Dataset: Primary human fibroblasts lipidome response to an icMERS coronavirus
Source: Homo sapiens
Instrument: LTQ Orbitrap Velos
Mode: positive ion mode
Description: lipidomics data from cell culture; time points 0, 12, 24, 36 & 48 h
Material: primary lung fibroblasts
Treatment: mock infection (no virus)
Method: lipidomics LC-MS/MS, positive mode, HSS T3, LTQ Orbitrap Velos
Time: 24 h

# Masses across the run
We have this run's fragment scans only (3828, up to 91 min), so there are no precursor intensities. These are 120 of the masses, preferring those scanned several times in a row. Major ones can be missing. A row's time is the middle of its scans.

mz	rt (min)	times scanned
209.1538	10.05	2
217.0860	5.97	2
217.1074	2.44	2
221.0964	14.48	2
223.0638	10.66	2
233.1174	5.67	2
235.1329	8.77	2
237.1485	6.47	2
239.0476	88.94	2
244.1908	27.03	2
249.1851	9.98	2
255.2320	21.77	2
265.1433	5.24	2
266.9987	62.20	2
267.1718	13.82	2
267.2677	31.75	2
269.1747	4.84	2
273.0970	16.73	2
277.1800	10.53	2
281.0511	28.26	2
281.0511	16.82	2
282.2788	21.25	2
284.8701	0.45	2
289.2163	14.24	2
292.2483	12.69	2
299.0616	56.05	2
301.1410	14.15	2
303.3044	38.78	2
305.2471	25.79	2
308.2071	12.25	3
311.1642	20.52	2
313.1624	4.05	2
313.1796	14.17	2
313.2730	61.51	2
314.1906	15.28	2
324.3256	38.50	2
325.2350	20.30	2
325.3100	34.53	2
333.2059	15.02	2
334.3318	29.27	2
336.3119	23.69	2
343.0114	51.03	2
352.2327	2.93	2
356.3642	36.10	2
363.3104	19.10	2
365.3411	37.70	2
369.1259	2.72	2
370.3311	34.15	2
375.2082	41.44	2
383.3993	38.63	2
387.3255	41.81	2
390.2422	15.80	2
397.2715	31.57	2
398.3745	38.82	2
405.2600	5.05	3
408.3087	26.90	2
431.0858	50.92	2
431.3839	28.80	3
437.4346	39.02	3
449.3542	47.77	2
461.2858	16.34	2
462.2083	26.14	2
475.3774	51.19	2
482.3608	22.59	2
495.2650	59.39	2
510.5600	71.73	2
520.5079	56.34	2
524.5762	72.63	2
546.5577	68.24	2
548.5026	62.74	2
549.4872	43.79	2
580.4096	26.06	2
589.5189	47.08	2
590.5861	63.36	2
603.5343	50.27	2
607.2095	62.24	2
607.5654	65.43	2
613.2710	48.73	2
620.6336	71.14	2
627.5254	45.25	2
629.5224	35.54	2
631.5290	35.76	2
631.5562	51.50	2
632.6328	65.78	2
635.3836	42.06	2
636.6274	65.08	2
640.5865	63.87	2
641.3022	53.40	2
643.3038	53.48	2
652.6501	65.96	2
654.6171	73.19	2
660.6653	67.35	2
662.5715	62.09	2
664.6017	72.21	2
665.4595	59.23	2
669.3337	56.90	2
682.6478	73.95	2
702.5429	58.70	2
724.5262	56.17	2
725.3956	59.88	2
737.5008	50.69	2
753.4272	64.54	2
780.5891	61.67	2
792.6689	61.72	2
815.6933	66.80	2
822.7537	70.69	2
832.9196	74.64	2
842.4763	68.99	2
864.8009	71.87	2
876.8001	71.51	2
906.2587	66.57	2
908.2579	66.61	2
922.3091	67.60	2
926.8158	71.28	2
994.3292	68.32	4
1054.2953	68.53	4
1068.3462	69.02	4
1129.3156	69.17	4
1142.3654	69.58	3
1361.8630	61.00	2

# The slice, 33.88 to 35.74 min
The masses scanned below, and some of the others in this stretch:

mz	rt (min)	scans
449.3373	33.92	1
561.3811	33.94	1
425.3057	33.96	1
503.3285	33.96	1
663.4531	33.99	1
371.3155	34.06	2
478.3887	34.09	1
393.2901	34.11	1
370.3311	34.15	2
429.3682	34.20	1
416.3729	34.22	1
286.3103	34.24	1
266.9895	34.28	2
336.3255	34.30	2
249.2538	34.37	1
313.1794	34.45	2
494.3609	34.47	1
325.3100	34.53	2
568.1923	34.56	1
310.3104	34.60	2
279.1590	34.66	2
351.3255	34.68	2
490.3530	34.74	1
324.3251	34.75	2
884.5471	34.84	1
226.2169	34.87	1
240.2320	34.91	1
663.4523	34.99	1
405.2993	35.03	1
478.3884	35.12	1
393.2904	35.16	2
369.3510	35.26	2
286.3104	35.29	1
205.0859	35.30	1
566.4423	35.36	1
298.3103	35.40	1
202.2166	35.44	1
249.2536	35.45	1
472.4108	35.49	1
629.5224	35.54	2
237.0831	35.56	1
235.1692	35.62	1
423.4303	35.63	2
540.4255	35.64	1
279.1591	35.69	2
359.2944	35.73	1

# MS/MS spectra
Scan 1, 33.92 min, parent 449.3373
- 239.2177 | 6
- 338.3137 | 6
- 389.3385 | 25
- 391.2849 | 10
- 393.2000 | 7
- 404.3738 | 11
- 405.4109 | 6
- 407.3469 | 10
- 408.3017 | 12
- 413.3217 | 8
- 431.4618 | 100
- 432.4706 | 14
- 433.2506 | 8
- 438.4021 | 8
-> Ion formula probably C26H45N2O4+. This scan alone may not settle the call. Some main peaks are unassigned, so the spectrum may be mixed.

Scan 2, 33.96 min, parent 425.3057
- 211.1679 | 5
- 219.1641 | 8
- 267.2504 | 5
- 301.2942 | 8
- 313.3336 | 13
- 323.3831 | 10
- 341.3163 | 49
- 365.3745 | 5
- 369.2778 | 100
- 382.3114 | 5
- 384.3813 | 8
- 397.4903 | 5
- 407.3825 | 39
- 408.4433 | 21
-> Ion formula probably C28H41O3+. This scan alone may not settle the call.

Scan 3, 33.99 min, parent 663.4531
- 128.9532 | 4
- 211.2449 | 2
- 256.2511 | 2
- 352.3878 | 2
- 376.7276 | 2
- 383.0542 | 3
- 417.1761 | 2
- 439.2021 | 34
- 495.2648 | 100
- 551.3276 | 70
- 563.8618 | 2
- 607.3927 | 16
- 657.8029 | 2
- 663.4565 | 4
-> Likely Tris(2,4-di-tert-butylphenyl)phosphate, CC(C)(C)c1ccc(OP(=O)(Oc2ccc(C(C)(C)C)cc2C(C)(C)C)Oc2ccc(C(C)(C)C)cc2C(C)(C)C)c(C(C)(C)C)c1 (C42H63O4P, [M+H]+). Confidence 0.79. Class: Organic phosphoric acids and derivatives.
Chance of each structure for C42H63O4P [M+H]+:
- 79% Tris(2,4-di-tert-butylphenyl)phosphate, CC(C)(C)c1ccc(OP(=O)(Oc2ccc(C(C)(C)C)cc2C(C)(C)C)Oc2ccc(C(C)(C)C)cc2C(C)(C)C)c(C(C)(C)C)c1
- 4% tris(3,5-ditert-butylphenyl) phosphate, CC(C)(C)c1cc(OP(=O)(Oc2cc(C(C)(C)C)cc(C(C)(C)C)c2)Oc2cc(C(C)(C)C)cc(C(C)(C)C)c2)cc(C(C)(C)C)c1
- 17% none of these
Peaks:
- 663.4565: C42H64O4P+ (precursor)
- 607.3927: C38H56O4P+ (loss of C4H8)
- 551.3276: C34H48O4P+
- 495.2648: C30H40O4P+
- 439.2021: C26H32O4P+

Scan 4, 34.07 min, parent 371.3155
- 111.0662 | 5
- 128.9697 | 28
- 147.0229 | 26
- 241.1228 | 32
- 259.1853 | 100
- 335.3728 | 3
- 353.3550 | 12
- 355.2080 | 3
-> Ion formula C22H43O4+; adduct and structure open. This scan alone may not settle the call. Some main peaks are unassigned, so the spectrum may be mixed.

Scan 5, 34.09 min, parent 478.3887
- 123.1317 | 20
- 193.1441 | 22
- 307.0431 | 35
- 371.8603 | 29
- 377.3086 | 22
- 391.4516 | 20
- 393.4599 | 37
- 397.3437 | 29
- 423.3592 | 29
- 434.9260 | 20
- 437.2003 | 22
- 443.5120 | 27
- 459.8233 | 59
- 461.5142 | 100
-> Ion formula probably C29H52NO4+. Some main peaks are unassigned, so the spectrum may be mixed.

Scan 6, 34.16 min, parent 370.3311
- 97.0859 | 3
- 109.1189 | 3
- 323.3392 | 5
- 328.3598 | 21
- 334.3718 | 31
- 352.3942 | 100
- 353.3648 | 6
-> Ion formula C22H44NO3+; adduct and structure open. This scan alone may not settle the call. Some main peaks are unassigned, so the spectrum may be mixed.

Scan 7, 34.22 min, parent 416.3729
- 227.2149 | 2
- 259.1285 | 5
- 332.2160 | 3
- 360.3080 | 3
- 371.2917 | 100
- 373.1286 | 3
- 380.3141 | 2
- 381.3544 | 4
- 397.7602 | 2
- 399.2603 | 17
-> Ion formula probably C24H50NO4+. This scan alone may not settle the call. Some main peaks are unassigned, so the spectrum may be mixed.

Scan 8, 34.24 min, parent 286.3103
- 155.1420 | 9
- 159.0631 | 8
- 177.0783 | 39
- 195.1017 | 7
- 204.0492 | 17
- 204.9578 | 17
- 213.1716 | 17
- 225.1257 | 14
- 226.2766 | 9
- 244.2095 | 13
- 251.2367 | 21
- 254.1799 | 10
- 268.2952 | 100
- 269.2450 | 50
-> Ion formula probably C18H40NO+. Some main peaks are unassigned, so the spectrum may be mixed.

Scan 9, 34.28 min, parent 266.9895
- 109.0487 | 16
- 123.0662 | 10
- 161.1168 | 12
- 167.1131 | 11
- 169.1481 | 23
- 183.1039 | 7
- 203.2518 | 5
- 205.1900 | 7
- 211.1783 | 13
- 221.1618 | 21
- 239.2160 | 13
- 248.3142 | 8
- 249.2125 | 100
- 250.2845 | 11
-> Likely inorganic or metal-containing ion. This scan alone may not settle the call. Confidence 0.78.

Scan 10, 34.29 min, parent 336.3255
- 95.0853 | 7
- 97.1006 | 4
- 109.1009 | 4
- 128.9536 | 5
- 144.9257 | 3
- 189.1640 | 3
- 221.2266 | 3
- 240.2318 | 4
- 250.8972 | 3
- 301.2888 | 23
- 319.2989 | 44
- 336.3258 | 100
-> Ion formula C22H42NO+; adduct and structure open. Confidence 0.99.
Peaks:
- 336.3258: C22H42NO+ (precursor)
- 319.2989: C22H39O+ (loss of NH3)
- 301.2888: C22H37+ (loss of H2O + NH3)
- 240.2318: C15H30NO+ (loss of C7H12)
- 221.2266: C16H29+
- 109.1009: C8H13+
- 97.1006: C7H13+
- 95.0853: C7H11+

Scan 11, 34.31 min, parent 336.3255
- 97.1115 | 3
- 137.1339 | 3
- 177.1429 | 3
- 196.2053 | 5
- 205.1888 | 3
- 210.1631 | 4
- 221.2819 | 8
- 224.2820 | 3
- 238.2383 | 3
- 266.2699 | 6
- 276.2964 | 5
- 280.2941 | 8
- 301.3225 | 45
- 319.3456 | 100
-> Ion formula C22H42NO+; adduct and structure open. This scan alone may not settle the call. Some main peaks are unassigned, so the spectrum may be mixed.

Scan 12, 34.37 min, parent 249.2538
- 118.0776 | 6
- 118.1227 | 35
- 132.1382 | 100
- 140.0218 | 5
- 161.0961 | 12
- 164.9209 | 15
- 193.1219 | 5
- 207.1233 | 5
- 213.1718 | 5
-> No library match. No confident formula. Small ions: 132.1382 C7H18NO+, 118.1227 C6H16NO+.

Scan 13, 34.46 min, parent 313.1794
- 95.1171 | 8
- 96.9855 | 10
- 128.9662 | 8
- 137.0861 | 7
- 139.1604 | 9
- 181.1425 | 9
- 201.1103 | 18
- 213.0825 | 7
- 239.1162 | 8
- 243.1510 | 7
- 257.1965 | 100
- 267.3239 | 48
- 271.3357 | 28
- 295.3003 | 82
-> Ion formula C20H25O3+; adduct and structure open. This scan alone may not settle the call. Some main peaks are unassigned, so the spectrum may be mixed.

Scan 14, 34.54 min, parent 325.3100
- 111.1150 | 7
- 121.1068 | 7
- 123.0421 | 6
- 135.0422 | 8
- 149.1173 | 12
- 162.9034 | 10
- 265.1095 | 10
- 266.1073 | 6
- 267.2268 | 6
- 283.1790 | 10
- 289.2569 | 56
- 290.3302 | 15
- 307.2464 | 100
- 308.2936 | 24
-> Ion formula C21H41O2+; adduct and structure open. This scan alone may not settle the call. Some main peaks are unassigned, so the spectrum may be mixed.

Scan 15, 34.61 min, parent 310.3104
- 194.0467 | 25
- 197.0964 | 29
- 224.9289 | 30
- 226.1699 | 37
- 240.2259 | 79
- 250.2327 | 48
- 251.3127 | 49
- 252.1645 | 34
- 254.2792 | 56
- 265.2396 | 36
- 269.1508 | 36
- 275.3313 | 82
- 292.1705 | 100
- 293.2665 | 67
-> Ion formula probably C20H40NO+. This scan alone may not settle the call. Some main peaks are unassigned, so the spectrum may be mixed.

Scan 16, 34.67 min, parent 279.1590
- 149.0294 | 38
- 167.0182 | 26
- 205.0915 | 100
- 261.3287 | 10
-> Ion formula C16H23O4+; adduct and structure open. This scan alone may not settle the call. Some main peaks are unassigned, so the spectrum may be mixed.

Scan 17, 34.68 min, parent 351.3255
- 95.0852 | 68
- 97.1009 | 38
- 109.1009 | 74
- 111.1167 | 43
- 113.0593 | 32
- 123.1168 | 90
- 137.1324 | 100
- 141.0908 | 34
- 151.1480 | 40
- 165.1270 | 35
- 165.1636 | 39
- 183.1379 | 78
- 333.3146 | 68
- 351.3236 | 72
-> Ion formula C23H43O2+; adduct and structure open. Confidence 0.98.
Peaks:
- 351.3236: C23H43O2+ (precursor)
- 333.3146: C23H41O+ (loss of H2O)
- 183.1379: C11H19O2+
- 165.1636: C12H21+
- 165.1270: C11H17O+
- 151.1480: C11H19+
- 141.0908: C8H13O2+
- 137.1324: C10H17+
- 123.1168: C9H15+
- 113.0593: C6H9O2+
- 111.1167: C8H15+
- 109.1009: C8H13+
- 97.1009: C7H13+
- 95.0852: C7H11+

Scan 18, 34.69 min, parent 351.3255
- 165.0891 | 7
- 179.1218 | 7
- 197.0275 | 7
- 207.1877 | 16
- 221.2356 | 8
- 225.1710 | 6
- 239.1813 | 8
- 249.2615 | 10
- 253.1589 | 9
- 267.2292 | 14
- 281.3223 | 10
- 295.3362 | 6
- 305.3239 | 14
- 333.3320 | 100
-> Ion formula C23H43O2+; adduct and structure open. This scan alone may not settle the call. Some main peaks are unassigned, so the spectrum may be mixed.

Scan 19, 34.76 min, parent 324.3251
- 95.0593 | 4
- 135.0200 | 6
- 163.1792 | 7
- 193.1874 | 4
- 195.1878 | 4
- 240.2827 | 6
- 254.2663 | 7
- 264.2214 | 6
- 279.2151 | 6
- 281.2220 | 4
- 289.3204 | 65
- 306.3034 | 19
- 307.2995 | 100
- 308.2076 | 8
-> Ion formula probably C21H42NO+. Confidence 0.61.
Peaks:
- 307.2995: C21H39O+ (loss of NH3)

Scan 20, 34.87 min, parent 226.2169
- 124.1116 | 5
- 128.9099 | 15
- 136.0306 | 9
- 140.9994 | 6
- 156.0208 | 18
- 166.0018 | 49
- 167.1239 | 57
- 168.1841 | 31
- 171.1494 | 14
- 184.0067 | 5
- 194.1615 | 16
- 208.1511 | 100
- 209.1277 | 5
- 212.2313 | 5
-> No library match. No confident formula. Small ions: 124.1116 C8H14N+.

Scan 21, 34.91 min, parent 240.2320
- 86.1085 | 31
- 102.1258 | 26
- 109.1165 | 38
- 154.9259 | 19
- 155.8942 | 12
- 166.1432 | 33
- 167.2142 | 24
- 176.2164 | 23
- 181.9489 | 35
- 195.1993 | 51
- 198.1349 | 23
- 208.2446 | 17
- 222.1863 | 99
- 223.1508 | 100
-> Ion formula probably C15H30NO+. Some main peaks are unassigned, so the spectrum may be mixed.

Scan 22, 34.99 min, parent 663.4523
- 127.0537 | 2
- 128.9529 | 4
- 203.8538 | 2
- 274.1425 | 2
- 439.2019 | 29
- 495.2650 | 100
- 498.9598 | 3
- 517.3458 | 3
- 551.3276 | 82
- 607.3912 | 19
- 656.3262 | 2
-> Likely Tris(2,4-di-tert-butylphenyl)phosphate, CC(C)(C)c1ccc(OP(=O)(Oc2ccc(C(C)(C)C)cc2C(C)(C)C)Oc2ccc(C(C)(C)C)cc2C(C)(C)C)c(C(C)(C)C)c1 (C42H63O4P, [M+H]+). Confidence 0.80.
Chance of each structure for C42H63O4P [M+H]+:
- 80% Tris(2,4-di-tert-butylphenyl)phosphate, CC(C)(C)c1ccc(OP(=O)(Oc2ccc(C(C)(C)C)cc2C(C)(C)C)Oc2ccc(C(C)(C)C)cc2C(C)(C)C)c(C(C)(C)C)c1
- 4% tris(3,5-ditert-butylphenyl) phosphate, CC(C)(C)c1cc(OP(=O)(Oc2cc(C(C)(C)C)cc(C(C)(C)C)c2)Oc2cc(C(C)(C)C)cc(C(C)(C)C)c2)cc(C(C)(C)C)c1
- 16% none of these
Peaks:
- 607.3912: C38H56O4P+ (loss of C4H8)
- 551.3276: C34H48O4P+
- 495.2650: C30H40O4P+
- 439.2019: C26H32O4P+

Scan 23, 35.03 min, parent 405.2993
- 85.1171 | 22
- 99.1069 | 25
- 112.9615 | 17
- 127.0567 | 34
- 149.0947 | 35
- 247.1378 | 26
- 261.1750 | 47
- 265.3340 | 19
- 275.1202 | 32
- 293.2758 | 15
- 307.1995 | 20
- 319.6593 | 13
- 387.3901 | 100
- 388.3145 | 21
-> Ion formula probably C25H41O4+. This scan alone may not settle the call. Some main peaks are unassigned, so the spectrum may be mixed.

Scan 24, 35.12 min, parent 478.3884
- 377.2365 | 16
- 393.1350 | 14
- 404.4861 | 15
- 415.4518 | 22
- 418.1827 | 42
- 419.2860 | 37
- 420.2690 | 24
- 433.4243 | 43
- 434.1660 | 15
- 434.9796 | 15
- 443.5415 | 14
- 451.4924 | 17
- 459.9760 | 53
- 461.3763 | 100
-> Ion formula probably C29H52NO4+. Some main peaks are unassigned, so the spectrum may be mixed.

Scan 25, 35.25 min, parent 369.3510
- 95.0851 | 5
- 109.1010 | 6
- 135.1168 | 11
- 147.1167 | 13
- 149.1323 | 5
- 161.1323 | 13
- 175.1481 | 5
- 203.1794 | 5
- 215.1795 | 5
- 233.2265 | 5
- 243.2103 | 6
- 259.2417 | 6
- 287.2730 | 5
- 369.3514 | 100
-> Ion formula C27H45+; adduct and structure open. Confidence 1.00.
Peaks:
- 369.3514: C27H45+ (precursor)
- 287.2730: C21H35+ (loss of C6H10)
- 259.2417: C19H31+
- 243.2103: C18H27+
- 233.2265: C17H29+
- 215.1795: C16H23+
- 203.1794: C15H23+
- 175.1481: C13H19+
- 161.1323: C12H17+
- 149.1323: C11H17+
- 147.1167: C11H15+
- 135.1168: C10H15+
- 109.1010: C8H13+
- 95.0851: C7H11+

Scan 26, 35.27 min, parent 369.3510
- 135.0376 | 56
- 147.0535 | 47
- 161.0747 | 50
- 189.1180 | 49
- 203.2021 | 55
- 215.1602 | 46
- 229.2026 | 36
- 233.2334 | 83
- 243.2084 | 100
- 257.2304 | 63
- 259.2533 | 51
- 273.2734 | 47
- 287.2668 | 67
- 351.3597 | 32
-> Ion formula probably C27H45+. This scan alone may not settle the call. Some main peaks are unassigned, so the spectrum may be mixed.

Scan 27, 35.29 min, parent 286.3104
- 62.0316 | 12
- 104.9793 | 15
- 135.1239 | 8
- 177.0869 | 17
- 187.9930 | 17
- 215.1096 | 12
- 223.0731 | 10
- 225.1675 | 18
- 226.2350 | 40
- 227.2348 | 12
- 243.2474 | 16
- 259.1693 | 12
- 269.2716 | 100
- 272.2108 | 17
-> Ion formula probably C18H40NO+. Some main peaks are unassigned, so the spectrum may be mixed.

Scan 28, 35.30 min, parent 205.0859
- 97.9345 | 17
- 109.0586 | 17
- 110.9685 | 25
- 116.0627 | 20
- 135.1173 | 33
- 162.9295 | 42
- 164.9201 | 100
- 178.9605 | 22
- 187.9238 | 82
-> Likely inorganic or metal-containing ion. Confidence 0.80.

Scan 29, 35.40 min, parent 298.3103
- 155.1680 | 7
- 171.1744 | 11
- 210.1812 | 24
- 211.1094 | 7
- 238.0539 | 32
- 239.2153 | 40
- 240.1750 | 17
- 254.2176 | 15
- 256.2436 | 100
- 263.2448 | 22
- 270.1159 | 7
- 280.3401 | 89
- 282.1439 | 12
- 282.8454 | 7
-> Ion formula C19H40NO+; adduct and structure open.

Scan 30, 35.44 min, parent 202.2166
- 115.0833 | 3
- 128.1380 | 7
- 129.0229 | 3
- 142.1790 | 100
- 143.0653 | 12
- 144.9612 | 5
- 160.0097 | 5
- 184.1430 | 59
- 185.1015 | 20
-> Ion formula probably C12H28NO+. Some main peaks are unassigned, so the spectrum may be mixed.

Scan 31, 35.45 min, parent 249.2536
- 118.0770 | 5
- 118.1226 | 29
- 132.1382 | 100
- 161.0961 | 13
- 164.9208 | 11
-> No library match. No confident formula. Small ions: 132.1382 C7H18NO+, 118.1226 C6H16NO+.

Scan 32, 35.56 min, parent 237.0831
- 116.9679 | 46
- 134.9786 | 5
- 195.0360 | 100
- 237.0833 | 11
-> Likely inorganic or metal-containing ion. Confidence 0.93.

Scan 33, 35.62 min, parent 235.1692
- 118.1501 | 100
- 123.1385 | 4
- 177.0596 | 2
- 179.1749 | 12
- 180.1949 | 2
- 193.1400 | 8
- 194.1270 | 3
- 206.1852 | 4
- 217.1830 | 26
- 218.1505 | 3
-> Ion formula C15H23O2+; adduct and structure open. This scan alone may not settle the call. Some main peaks are unassigned, so the spectrum may be mixed.

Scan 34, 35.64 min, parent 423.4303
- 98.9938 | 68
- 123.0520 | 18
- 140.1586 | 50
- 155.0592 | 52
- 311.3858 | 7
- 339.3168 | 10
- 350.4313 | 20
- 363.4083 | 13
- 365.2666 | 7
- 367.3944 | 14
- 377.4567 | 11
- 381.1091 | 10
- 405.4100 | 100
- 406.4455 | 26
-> Ion formula probably C27H55N2O+. This scan alone may not settle the call. Some main peaks are unassigned, so the spectrum may be mixed.

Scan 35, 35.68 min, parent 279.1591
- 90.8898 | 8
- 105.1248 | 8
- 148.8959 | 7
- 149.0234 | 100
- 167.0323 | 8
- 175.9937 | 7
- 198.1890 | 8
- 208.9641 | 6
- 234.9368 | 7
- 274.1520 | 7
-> Likely formula C16H22O4 ([M+H]+, ion C16H23O4+). Confidence 0.96.
Peaks:
- 149.0234: C8H5O3+

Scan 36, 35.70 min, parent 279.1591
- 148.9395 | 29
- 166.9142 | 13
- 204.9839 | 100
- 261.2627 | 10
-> Ion formula C16H23O4+; adduct and structure open. This scan alone may not settle the call. Some main peaks are unassigned, so the spectrum may be mixed.

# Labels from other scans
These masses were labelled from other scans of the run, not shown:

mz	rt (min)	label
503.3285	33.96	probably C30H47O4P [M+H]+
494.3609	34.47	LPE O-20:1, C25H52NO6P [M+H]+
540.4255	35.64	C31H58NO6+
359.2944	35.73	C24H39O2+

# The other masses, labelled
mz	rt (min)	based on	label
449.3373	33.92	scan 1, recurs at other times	tentatively C26H45N2O4+ (the spectrum may be mixed) (perhaps background, or a peak's tail)
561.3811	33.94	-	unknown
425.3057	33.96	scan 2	tentatively C28H41O3+
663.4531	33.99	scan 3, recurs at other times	likely Tris(2,4-di-tert-butylphenyl)phosphate, C42H63O4P [M+H]+, usually a lab contaminant (perhaps background, or a peak's tail)
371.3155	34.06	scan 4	probably C22H43O4+ (the spectrum may be mixed)
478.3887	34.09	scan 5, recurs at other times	tentatively C29H52NO4+ (the spectrum may be mixed) (perhaps background, or a peak's tail)
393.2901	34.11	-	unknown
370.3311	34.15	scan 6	probably C22H44NO3+ (the spectrum may be mixed)
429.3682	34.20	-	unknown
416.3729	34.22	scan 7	tentatively C24H50NO4+ (the spectrum may be mixed)
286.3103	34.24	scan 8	tentatively C18H40NO+ (the spectrum may be mixed)
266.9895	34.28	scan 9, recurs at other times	probably an inorganic or metal-containing ion (perhaps background, or a peak's tail)
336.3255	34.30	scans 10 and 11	C22H42NO+
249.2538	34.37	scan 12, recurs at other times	unknown (perhaps background, or a peak's tail)
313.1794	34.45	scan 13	probably C20H25O3+ (the spectrum may be mixed)
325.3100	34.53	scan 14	probably C21H41O2+ (the spectrum may be mixed)
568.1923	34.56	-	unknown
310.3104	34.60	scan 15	tentatively C20H40NO+ (the spectrum may be mixed)
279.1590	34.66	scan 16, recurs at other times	probably C16H23O4+ (the spectrum may be mixed) (perhaps background, or a peak's tail)
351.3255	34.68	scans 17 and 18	C23H43O2+
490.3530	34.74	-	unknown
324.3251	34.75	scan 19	tentatively C21H42NO+
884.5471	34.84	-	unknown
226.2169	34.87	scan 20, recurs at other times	unknown (perhaps background, or a peak's tail)
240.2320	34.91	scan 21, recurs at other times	tentatively C15H30NO+ (the spectrum may be mixed) (perhaps background, or a peak's tail)
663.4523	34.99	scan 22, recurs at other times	likely Tris(2,4-di-tert-butylphenyl)phosphate, C42H63O4P [M+H]+, usually a lab contaminant (perhaps background, or a peak's tail)
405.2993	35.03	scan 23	tentatively C25H41O4+ (the spectrum may be mixed)
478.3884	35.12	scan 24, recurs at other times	tentatively C29H52NO4+ (the spectrum may be mixed) (perhaps background, or a peak's tail)
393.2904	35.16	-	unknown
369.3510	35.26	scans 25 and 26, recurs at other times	C27H45+ (perhaps background, or a peak's tail)
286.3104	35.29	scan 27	tentatively C18H40NO+ (the spectrum may be mixed)
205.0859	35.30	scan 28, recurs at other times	probably an inorganic or metal-containing ion (perhaps background, or a peak's tail)
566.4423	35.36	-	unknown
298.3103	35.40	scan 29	probably C19H40NO+
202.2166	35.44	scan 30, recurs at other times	tentatively C12H28NO+ (the spectrum may be mixed) (perhaps background, or a peak's tail)
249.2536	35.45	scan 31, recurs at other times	unknown (perhaps background, or a peak's tail)
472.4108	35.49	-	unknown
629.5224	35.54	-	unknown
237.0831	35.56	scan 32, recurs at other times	probably an inorganic or metal-containing ion (perhaps background, or a peak's tail)
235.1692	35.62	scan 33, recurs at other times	probably C15H23O2+ (the spectrum may be mixed) (perhaps background, or a peak's tail)
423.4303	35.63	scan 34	tentatively C27H55N2O+ (the spectrum may be mixed)
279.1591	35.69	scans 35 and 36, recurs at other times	probably C16H22O4 [M+H]+ (perhaps background, or a peak's tail)